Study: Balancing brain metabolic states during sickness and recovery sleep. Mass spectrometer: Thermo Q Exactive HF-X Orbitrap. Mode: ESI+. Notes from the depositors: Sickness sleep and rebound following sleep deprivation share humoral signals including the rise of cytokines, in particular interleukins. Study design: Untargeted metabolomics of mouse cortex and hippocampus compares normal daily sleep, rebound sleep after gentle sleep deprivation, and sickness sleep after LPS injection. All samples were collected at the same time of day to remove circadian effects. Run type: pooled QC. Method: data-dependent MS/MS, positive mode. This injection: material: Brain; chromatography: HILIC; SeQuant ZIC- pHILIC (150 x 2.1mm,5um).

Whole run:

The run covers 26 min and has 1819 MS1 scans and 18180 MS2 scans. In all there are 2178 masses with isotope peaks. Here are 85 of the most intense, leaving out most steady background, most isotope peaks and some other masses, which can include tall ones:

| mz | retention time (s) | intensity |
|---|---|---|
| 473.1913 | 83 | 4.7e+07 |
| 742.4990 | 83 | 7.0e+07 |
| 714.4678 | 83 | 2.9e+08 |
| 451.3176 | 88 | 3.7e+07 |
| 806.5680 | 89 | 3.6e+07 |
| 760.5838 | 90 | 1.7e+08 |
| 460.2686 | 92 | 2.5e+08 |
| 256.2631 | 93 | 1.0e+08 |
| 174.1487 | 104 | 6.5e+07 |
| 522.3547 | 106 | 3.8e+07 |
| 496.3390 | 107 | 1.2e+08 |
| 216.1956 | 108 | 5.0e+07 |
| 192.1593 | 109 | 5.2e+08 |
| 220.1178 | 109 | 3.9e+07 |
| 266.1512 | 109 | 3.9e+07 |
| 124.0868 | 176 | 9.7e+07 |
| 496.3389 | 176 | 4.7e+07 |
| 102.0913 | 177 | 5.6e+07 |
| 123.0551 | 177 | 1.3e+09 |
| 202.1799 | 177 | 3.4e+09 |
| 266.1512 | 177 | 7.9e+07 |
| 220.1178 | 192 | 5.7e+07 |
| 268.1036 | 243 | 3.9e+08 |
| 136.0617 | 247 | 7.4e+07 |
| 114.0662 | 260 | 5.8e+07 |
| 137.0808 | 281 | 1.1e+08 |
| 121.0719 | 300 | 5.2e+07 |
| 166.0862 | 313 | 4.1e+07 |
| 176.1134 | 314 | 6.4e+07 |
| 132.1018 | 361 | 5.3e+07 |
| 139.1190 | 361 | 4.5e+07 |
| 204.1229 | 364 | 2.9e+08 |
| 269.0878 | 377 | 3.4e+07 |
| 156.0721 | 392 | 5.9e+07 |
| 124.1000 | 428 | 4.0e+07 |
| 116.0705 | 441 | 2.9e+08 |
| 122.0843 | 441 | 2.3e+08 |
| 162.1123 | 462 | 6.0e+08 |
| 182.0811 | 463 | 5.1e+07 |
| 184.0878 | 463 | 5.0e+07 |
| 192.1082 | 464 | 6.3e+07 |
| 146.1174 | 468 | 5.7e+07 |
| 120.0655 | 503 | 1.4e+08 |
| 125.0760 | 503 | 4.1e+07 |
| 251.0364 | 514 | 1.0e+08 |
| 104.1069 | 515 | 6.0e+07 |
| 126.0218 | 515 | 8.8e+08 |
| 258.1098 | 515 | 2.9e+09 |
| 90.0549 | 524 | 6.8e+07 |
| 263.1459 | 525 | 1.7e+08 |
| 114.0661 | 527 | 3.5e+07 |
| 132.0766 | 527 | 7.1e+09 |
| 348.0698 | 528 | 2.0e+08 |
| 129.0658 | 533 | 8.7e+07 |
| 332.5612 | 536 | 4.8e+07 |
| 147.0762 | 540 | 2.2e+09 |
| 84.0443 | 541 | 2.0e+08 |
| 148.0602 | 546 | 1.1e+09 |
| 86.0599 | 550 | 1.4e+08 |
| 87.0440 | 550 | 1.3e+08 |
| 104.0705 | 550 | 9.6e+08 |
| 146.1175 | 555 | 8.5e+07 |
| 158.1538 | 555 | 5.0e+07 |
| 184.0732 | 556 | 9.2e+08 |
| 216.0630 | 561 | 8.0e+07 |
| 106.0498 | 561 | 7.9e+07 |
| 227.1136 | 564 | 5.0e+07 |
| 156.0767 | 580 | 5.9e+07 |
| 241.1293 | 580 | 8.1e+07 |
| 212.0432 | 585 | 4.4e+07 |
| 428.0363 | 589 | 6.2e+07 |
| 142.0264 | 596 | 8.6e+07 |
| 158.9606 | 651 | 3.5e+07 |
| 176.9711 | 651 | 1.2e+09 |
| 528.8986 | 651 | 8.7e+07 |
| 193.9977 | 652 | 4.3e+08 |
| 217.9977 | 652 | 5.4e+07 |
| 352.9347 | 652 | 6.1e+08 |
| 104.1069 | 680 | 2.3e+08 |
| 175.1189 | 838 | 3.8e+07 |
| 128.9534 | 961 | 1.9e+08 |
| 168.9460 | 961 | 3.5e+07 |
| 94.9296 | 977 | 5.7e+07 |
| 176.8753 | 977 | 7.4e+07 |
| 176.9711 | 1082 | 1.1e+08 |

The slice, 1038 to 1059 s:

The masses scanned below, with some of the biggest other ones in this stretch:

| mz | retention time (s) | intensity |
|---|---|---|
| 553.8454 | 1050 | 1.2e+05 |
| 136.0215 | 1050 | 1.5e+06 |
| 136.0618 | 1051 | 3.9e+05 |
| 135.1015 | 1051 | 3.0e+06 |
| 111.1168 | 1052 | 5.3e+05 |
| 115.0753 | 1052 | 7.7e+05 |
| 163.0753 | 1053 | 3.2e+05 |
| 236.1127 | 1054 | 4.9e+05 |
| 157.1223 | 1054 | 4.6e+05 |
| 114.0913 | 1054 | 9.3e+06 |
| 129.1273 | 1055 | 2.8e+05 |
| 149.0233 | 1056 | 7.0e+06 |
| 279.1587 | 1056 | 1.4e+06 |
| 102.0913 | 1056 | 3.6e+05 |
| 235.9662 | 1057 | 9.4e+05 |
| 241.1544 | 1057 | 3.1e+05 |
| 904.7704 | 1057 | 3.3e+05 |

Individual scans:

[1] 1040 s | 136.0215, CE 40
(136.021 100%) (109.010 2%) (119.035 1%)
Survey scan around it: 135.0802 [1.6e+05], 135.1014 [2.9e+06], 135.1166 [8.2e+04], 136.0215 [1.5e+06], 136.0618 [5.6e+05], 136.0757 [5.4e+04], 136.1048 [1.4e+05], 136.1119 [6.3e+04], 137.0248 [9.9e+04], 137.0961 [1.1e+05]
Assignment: Composition C7H6NS+; not identified further.
Peak formulas, by exact mass: 109.010 C6H5S+ loss of HCN; 136.021 C7H6NS+ precursor

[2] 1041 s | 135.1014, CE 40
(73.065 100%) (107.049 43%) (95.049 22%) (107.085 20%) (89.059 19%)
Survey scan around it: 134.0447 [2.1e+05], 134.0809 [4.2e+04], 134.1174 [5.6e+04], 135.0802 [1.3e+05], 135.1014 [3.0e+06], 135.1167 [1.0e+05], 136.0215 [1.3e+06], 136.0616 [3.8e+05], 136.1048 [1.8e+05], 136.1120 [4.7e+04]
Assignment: [M+H]+ of C6H14O3; best candidate, uncertain: 2-(2-Ethoxyethoxy)ethanol, CCOCCOCCO. Likely class: Organooxygen compounds.
Peak formulas, by exact mass: 73.065 C4H9O+ loss of C2H6O2; 89.059 C4H9O2+ loss of C2H6O
Candidates for C6H14O3 [M+H]+, with the chance of each: 2-(2-Ethoxyethoxy)ethanol, CCOCCOCCO (0.53); something else (0.47)

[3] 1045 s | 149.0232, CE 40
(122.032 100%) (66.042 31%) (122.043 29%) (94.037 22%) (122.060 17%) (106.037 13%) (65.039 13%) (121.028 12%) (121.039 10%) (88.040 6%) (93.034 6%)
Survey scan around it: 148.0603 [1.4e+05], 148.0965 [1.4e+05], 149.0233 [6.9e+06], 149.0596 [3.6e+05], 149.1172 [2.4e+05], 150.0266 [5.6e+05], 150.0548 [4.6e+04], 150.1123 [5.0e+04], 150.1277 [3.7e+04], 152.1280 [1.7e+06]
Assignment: Ion formula probably C8H5O3+. Some main peaks are unassigned, so the spectrum may be mixed.

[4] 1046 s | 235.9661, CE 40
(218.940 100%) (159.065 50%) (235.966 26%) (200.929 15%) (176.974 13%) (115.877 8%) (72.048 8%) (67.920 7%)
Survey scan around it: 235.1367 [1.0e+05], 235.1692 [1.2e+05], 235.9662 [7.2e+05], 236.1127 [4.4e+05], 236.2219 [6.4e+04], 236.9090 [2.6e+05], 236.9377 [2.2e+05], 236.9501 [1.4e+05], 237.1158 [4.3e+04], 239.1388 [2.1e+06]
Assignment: Likely inorganic or metal-containing ion.

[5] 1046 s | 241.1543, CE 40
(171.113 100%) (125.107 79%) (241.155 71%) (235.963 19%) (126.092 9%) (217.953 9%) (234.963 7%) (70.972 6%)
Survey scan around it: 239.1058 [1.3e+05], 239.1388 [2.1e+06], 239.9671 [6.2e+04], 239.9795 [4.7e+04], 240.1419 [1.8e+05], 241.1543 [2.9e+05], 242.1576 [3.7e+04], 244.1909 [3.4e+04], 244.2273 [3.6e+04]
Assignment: Ion formula probably C12H21N2O3+.
Peak formulas, by exact mass: 125.107 C7H13N2+ loss of C5H8O3; 126.092 C7H12NO+ loss of C5H9NO2; 171.113 C8H15N2O2+ loss of C4H6O; 241.155 C12H21N2O3+ precursor

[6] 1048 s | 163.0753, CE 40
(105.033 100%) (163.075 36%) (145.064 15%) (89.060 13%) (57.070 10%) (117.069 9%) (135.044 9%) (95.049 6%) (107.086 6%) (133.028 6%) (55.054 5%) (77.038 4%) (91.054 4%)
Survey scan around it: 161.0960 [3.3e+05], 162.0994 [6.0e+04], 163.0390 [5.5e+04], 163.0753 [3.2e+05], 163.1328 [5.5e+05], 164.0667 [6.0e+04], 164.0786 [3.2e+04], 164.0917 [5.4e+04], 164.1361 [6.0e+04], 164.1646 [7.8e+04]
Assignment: Composition C10H11O2+; not identified further.
Peak formulas, by exact mass: 55.054 C4H7+ loss of C6H4O2; 77.038 C6H5+ loss of C4H6O2; 91.054 C7H7+ loss of C3H4O2; 95.049 C6H7O+ loss of C4H4O; 105.033 C7H5O+ loss of C3H6O; 107.086 C8H11+ loss of C2O2; 117.069 C9H9+ loss of CH2O2; 133.028 C8H5O2+ loss of C2H6; 135.044 C8H7O2+ loss of C2H4; 145.064 C10H9O+ loss of H2O; 163.075 C10H11O2+ precursor
Candidates for C10H10O2 [M+H]+, with the chance of each: Benzoylacetone, CC(=O)CC(=O)c1ccccc1 (0.18); something else (0.82)

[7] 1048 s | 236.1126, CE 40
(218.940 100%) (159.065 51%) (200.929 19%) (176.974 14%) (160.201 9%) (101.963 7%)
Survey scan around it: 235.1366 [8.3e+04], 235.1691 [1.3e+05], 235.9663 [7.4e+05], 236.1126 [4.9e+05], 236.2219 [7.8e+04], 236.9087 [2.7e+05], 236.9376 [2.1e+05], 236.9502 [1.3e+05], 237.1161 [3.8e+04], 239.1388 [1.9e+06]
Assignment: Composition C9H18NO6+; not identified further. Some main peaks are unassigned, so the spectrum may be mixed. The spectrum may be mixed.

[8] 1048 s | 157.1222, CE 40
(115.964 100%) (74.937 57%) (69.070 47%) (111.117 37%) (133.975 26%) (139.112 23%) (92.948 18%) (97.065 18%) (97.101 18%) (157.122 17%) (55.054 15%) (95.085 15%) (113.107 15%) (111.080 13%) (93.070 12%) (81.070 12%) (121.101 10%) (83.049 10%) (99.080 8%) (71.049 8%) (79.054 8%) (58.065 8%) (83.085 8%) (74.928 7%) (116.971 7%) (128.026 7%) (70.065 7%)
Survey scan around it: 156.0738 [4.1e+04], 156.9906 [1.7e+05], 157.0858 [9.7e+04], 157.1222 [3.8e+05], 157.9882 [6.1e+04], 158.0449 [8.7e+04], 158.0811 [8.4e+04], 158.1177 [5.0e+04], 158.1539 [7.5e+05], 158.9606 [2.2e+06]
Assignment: Ion C9H17O2+, likely [M+H]+ of C9H16O2; structure open.
Peak formulas, by exact mass: 55.054 C4H7+ loss of C5H10O2; 69.070 C5H9+ loss of C4H8O2; 71.049 C4H7O+ loss of C5H10O; 79.054 C6H7+; 81.070 C6H9+ loss of C3H8O2; 83.049 C5H7O+ loss of C4H10O; 83.085 C6H11+ loss of C3H6O2; 93.070 C7H9+; 95.085 C7H11+ loss of C2H6O2; 97.065 C6H9O+ loss of C3H8O; 97.101 C7H13+ loss of C2H4O2; 99.080 C6H11O+ loss of C3H6O; 111.080 C7H11O+ loss of C2H6O; 111.117 C8H15+ loss of CH2O2; 121.101 C9H13+ loss of 2 H2O; 139.112 C9H15O+ loss of H2O; 157.122 C9H17O2+ precursor
Candidates for C9H16O2 [M+H]+, with the chance of each: Delta-nonalactone, CCCCC1CCCC(=O)O1 (0.07); Hept-trans-2-en-1-yl acetate, CCCCC=CCOC(C)=O (0.07); hex-2-en-1-yl propanoate, CCCC=CCOC(=O)CC (0.04); Allyl hexanoate, C=CCOC(=O)CCCCC (0.03); something else (0.79)

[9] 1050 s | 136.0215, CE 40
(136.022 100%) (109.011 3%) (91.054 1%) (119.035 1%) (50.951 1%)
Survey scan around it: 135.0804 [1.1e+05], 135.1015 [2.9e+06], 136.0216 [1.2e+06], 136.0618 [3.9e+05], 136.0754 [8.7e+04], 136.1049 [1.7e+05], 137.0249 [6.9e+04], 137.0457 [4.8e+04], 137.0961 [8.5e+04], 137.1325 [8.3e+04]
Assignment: Composition C7H6NS+; not identified further.
Peak formulas, by exact mass: 109.011 C6H5S+ loss of HCN; 136.022 C7H6NS+ precursor

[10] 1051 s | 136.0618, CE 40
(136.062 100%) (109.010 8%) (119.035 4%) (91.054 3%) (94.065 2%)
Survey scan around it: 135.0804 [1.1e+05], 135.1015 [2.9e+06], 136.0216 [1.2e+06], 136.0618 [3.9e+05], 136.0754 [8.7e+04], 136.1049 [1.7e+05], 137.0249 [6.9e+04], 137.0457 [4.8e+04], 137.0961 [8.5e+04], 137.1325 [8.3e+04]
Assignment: Composition C5H6N5+; not identified further. The spectrum may be mixed.

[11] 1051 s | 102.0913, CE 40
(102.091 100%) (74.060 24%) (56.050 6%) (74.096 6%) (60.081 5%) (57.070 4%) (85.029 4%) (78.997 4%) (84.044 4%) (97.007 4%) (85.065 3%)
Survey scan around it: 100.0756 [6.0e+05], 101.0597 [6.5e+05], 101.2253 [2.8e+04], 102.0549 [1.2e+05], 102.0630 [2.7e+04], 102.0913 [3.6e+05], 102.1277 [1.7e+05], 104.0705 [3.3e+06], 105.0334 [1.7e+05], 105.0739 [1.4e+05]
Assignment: Composition C5H12NO+; not identified further. Likely class: Carboxylic acids and derivatives.
Peak formulas, by exact mass: 56.050 C3H6N+ loss of C2H6O; 57.070 C4H9+ loss of CH3NO; 60.081 C3H10N+ loss of C2H2O; 74.060 C3H8NO+ loss of C2H4; 74.096 C4H12N+ loss of CO; 85.065 C5H9O+ loss of NH3; 102.091 C5H12NO+ precursor

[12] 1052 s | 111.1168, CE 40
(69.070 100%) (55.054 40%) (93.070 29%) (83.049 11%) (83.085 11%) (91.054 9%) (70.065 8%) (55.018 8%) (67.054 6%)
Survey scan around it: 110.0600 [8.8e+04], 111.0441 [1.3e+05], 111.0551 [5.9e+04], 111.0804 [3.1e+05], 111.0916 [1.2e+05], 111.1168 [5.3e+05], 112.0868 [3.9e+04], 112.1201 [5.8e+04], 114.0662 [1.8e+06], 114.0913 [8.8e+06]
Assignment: Composition C8H15+; not identified further.
Peak formulas, by exact mass: 55.054 C4H7+ loss of C4H8; 67.054 C5H7+ loss of C3H8; 69.070 C5H9+ loss of C3H6; 83.085 C6H11+ loss of C2H4

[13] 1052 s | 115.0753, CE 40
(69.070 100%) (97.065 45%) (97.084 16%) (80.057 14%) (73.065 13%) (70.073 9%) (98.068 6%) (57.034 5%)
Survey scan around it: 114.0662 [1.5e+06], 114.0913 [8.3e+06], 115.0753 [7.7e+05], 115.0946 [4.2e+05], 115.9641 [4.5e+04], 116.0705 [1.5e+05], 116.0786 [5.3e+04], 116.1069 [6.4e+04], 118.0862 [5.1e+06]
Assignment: Ion C6H11O2+, likely [M+H]+ of C6H10O2; structure open. Likely class: Lactones.
Peak formulas, by exact mass: 57.034 C3H5O+ loss of C3H6O; 69.070 C5H9+ loss of CH2O2; 73.065 C4H9O+ loss of C2H2O; 97.065 C6H9O+ loss of H2O
Candidates for C6H10O2 [M+H]+, with the chance of each: Caprolactone, O=C1CCCCCO1 (0.26); Hexane-2,5-dione, CC(=O)CCC(C)=O (0.04); Gamma-Caprolactone, CCC1CCC(=O)O1 (0.04); 3,4-hexanedione, CCC(=O)C(=O)CC (0.04); something else (0.62)

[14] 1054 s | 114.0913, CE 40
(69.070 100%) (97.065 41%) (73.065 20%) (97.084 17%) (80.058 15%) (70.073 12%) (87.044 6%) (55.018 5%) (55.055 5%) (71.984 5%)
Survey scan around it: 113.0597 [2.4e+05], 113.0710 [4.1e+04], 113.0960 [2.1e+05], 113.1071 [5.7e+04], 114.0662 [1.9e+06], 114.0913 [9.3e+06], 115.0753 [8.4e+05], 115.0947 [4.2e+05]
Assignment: Composition C6H12NO+; not identified further.
Peak formulas, by exact mass: 55.018 C3H3O+ loss of C3H9N; 55.055 C4H7+ loss of C2H5NO; 69.070 C5H9+ loss of CH3NO; 73.065 C4H9O+ loss of C2H3N; 97.065 C6H9O+ loss of NH3

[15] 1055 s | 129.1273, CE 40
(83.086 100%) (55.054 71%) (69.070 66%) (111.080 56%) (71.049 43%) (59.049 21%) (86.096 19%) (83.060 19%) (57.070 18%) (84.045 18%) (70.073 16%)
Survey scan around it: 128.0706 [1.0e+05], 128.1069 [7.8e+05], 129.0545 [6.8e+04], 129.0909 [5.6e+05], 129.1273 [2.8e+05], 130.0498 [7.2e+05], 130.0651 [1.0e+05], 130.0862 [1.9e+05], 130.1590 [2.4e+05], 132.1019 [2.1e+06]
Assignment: Mass differences fit C2H6O to 83.086. Low-mass fragments fit 86.096 C5H12N+, 83.086 C6H11+, 71.049 C4H7O+, 69.070 C5H9+, 59.049 C3H7O+, 57.070 C4H9+, 55.054 C4H7+. Possible markers: 86.096 (leucine or isoleucine immonium). The spectrum may be mixed.

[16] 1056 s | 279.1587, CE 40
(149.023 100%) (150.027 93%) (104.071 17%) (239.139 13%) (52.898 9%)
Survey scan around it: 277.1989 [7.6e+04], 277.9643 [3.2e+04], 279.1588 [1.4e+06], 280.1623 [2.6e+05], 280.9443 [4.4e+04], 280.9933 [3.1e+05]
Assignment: Tentatively Dibutyl phthalate, CCCCOC(=O)c1ccccc1C(=O)OCCCC or a related isomer (C16H22O4, [M+H]+). Some main peaks are unassigned, so the spectrum may be mixed.

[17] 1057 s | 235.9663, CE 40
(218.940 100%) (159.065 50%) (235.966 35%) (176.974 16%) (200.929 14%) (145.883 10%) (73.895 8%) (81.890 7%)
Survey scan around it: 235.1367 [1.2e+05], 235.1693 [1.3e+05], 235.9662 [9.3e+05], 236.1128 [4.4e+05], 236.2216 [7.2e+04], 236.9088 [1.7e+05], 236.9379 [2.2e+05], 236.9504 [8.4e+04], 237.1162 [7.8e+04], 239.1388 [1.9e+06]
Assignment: Likely inorganic or metal-containing ion.

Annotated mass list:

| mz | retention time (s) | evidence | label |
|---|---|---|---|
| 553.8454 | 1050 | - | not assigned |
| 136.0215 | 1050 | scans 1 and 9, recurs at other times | C7H6NS+ (perhaps background, or a peak's tail) |
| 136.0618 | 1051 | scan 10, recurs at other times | probably C5H6N5+ (the spectrum may be mixed) (perhaps background, or a peak's tail) |
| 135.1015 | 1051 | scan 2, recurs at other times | tentatively 2-(2-Ethoxyethoxy)ethanol, C6H14O3 [M+H]+, usually a lab contaminant (perhaps background, or a peak's tail) |
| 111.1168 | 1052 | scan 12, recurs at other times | C8H15+ (perhaps background, or a peak's tail) |
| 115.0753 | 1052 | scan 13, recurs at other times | probably C6H10O2 [M+H]+ (perhaps background, or a peak's tail) |
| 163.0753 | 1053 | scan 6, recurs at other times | C10H11O2+ (perhaps background, or a peak's tail) |
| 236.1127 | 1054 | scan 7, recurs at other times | probably C9H18NO6+ (the spectrum may be mixed) (perhaps background, or a peak's tail) |
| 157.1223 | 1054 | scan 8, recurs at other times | probably C9H16O2 [M+H]+ (perhaps background, or a peak's tail) |
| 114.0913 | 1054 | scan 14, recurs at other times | C6H12NO+ (perhaps background, or a peak's tail) |
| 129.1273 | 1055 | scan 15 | not assigned |
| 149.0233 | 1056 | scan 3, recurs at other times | tentatively C8H5O3+ (the spectrum may be mixed) (perhaps background, or a peak's tail) |
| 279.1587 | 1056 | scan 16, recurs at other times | tentatively Dibutyl phthalate or an isomer, C16H22O4 [M+H]+ (the spectrum may be mixed), usually a lab contaminant (perhaps background, or a peak's tail) |
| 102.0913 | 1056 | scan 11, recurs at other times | C5H12NO+ (perhaps background, or a peak's tail) |
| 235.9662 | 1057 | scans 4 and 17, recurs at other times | probably an inorganic or metal-containing ion (perhaps background, or a peak's tail) |
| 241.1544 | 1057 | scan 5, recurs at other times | tentatively C12H21N2O3+ (perhaps background, or a peak's tail) |
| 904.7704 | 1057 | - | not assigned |